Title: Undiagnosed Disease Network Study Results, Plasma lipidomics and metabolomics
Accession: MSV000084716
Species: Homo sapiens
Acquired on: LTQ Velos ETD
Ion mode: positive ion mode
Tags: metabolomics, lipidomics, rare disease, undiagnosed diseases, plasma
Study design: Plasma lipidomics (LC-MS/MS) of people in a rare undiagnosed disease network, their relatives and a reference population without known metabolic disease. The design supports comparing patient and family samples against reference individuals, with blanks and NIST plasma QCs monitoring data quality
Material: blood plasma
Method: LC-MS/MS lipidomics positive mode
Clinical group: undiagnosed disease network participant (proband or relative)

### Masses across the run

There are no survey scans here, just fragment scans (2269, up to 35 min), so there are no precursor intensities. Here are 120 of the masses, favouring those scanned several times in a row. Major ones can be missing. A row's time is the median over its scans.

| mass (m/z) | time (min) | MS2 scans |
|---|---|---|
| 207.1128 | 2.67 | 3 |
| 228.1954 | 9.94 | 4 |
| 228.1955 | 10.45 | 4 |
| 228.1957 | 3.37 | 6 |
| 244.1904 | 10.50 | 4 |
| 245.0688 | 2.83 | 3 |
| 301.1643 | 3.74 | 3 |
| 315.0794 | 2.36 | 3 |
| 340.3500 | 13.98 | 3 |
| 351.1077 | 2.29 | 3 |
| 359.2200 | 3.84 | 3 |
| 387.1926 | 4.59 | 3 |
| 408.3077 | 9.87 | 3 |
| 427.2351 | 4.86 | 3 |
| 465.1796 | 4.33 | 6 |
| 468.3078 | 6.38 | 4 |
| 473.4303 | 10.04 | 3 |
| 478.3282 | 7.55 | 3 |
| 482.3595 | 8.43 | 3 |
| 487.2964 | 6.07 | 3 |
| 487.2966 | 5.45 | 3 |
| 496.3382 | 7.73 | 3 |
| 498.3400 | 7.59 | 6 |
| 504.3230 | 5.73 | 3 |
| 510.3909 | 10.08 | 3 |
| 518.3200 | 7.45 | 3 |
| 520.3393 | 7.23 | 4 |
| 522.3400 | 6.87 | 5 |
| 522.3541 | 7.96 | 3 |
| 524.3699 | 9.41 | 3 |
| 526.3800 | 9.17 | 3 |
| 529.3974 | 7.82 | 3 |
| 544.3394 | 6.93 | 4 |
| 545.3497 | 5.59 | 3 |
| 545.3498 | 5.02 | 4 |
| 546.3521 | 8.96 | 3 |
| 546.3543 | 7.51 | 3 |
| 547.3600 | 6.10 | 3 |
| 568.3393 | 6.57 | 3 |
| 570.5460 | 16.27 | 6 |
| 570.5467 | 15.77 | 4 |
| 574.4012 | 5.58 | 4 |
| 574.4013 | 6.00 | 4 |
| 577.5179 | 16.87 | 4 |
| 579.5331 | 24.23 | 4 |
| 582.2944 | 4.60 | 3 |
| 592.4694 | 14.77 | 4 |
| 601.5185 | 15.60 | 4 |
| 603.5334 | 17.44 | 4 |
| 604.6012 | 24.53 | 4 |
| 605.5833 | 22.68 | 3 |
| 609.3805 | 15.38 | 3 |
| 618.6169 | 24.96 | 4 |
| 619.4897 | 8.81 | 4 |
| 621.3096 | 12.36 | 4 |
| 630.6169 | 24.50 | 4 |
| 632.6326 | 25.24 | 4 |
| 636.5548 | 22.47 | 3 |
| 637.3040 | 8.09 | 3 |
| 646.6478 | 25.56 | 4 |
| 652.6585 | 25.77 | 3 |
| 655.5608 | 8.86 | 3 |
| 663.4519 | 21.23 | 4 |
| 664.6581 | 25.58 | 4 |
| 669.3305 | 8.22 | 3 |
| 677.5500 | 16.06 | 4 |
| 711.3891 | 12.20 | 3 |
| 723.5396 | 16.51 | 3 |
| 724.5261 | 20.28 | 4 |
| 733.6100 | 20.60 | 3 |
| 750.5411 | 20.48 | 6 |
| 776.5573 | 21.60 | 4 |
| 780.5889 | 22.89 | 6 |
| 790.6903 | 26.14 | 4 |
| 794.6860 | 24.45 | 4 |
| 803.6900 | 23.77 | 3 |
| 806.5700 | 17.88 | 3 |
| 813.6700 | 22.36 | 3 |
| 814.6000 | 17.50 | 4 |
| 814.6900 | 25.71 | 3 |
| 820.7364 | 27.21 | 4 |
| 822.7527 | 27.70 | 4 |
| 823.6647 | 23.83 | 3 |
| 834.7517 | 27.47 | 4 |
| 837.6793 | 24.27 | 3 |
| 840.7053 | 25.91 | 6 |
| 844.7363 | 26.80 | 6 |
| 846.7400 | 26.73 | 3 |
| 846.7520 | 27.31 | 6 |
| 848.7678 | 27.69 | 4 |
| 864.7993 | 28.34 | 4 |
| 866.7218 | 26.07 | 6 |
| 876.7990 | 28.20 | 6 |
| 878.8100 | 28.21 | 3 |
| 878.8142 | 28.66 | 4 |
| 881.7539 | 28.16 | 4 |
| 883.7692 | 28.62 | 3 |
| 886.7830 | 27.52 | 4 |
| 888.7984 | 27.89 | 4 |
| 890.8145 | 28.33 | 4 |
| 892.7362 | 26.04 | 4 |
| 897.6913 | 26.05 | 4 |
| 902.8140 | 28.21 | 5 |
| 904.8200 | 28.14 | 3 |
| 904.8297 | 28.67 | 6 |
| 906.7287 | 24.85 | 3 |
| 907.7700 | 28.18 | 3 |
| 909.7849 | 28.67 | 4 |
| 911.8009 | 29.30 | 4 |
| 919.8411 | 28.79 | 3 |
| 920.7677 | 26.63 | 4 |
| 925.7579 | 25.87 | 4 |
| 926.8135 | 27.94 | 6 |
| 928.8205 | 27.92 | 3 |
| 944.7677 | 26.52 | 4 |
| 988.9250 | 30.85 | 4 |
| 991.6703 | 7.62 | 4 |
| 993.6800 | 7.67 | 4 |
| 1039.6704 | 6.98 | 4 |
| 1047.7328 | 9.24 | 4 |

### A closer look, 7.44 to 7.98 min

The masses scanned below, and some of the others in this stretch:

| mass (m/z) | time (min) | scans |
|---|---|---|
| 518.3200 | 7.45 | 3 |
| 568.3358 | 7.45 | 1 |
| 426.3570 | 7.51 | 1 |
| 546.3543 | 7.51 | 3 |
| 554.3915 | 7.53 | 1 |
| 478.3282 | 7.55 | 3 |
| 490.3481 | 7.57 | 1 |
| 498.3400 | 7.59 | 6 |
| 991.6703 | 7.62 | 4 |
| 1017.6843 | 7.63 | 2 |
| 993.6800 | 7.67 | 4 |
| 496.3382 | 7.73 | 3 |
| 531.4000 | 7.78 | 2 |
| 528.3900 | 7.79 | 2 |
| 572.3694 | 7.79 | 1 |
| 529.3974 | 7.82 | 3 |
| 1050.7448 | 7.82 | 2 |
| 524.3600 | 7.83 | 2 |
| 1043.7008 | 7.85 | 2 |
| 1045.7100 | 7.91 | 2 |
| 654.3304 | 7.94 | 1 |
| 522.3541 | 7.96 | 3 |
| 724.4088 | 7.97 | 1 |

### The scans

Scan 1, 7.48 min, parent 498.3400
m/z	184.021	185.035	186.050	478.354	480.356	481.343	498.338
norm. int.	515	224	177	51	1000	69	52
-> Tentative composition C27H48NO7+. This scan alone may not settle the call. Some main peaks are unassigned, so the spectrum may be mixed.

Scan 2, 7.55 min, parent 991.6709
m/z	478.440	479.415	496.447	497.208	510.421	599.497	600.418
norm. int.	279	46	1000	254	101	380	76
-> Composition C48H101N2O14P2+; not identified further. This scan alone may not settle the call. (p = 0.96)

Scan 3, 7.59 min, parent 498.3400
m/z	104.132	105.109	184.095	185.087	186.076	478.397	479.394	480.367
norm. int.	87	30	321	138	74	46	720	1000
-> Tentative composition C27H48NO7+. This scan alone may not settle the call. Some main peaks are unassigned, so the spectrum may be mixed.

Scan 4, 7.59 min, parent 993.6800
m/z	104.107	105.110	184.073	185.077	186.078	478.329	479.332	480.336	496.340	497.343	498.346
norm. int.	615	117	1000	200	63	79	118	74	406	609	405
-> Tentative composition C48H101N2O14P2+. What was isolated is the M+2 isotope of that ion. (p = 0.60)

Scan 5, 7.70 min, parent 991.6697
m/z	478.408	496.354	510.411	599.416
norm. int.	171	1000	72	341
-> Composition C48H101N2O14P2+; not identified further. This scan alone may not settle the call. (p = 0.97)

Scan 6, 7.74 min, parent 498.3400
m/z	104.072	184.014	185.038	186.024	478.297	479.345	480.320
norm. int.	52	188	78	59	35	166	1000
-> Tentative composition C27H48NO7+. This scan alone may not settle the call. Some main peaks are unassigned, so the spectrum may be mixed.

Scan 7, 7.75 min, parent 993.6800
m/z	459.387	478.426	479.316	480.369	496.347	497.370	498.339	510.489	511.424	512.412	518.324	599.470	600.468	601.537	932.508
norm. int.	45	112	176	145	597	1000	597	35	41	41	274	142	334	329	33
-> Tentative composition C48H101N2O14P2+. What was isolated is the M+2 isotope of that ion. (p = 0.60)

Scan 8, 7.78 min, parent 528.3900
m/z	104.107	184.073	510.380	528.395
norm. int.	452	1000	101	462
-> Mass differences fit H2O to 510.380. By mass alone: 104.107 C5H14NO+. No confident formula. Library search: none.

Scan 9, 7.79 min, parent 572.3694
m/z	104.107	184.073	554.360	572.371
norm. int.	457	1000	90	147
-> [M+H]+ of LPC 22:4, C30H54NO7P (rule-based lipid annotation).

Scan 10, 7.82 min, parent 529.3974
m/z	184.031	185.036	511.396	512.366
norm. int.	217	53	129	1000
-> Tentative composition C32H53N2O4+. This scan alone may not settle the call.

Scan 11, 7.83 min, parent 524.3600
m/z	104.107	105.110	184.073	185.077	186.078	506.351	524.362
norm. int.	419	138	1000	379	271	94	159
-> Composition C26H53NO7P+; not identified further. (p = 0.91) Class: Glycerophospholipids. What was isolated is the M+2 isotope of that ion.

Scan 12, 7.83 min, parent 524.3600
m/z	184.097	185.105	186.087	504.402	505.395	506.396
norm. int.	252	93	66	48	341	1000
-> Tentative composition C26H53NO7P+. What was isolated is the M+2 isotope of that ion.

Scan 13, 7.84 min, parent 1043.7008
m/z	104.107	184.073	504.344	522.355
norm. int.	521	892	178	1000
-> Composition C52H105N2O14P2+; not identified further. (p = 0.99) Class: Glycerophospholipids.

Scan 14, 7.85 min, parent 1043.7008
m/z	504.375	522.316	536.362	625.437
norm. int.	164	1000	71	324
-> Composition C52H105N2O14P2+; not identified further. This scan alone may not settle the call. Some main peaks are unassigned, so the spectrum may be mixed.

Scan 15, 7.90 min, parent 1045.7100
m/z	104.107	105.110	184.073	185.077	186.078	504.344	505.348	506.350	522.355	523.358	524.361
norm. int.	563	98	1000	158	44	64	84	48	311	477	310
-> Composition C52H105N2O14P2+; not identified further. What was isolated is the M+2 isotope of that ion. (p = 0.96)

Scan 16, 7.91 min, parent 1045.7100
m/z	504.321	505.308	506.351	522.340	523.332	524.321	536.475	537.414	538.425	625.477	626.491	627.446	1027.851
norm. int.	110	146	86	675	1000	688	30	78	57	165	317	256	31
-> Composition C52H105N2O14P2+; not identified further. What was isolated is the M+2 isotope of that ion.

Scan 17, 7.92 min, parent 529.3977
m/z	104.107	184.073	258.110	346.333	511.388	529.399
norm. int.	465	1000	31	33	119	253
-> Mass differences fit H2O to 511.388. By mass alone: 104.107 C5H14NO+. Ranked ion formulas (unconfirmed): C25H58N2O7P+, score 0.36. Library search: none.

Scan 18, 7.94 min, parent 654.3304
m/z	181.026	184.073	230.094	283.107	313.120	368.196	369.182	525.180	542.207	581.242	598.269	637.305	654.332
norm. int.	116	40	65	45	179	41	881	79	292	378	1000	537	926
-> Mass differences fit NH3 to 637.305, C4H8 to 598.269. Tentative composition C33H54NO8P2+. This scan alone may not settle the call. (p = 0.79)

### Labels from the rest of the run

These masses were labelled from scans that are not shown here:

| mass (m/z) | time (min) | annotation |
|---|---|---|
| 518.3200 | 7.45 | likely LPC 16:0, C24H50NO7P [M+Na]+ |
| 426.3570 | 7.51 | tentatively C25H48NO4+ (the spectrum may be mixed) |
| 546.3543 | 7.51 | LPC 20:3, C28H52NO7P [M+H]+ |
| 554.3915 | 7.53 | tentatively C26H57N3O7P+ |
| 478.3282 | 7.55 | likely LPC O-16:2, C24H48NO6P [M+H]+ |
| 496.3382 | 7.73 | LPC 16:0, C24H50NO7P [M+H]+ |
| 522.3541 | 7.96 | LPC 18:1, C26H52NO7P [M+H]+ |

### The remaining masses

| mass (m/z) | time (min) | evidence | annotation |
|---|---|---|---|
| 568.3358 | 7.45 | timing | probably [M+Na]+ of the molecule that gives 546.3543 (LPC 20:3) |
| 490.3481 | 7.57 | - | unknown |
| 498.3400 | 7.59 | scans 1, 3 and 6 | tentatively C27H48NO7+ (the spectrum may be mixed) |
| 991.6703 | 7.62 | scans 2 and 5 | probably C48H101N2O14P2+ |
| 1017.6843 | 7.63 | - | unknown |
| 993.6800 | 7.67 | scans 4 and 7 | perhaps an isotope peak of C48H101N2O14P2+ |
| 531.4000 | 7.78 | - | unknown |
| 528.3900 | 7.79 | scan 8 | unknown |
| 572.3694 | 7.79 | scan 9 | LPC 22:4, C30H54NO7P [M+H]+ |
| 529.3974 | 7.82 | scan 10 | tentatively C32H53N2O4+ |
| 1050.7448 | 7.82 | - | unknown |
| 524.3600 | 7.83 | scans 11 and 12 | perhaps an isotope peak of C26H53NO7P+ |
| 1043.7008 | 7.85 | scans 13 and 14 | C52H105N2O14P2+ |
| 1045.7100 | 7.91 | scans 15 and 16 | perhaps an isotope peak of C52H105N2O14P2+ |
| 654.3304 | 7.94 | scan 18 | tentatively C33H54NO8P2+ |
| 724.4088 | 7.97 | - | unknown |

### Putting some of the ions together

- At 7.51 min, 2 masses probably come from one molecule, LPC 20:3 (C28H52NO7P): 546.3543 [M+H]+ and 568.3358 [M+Na]+.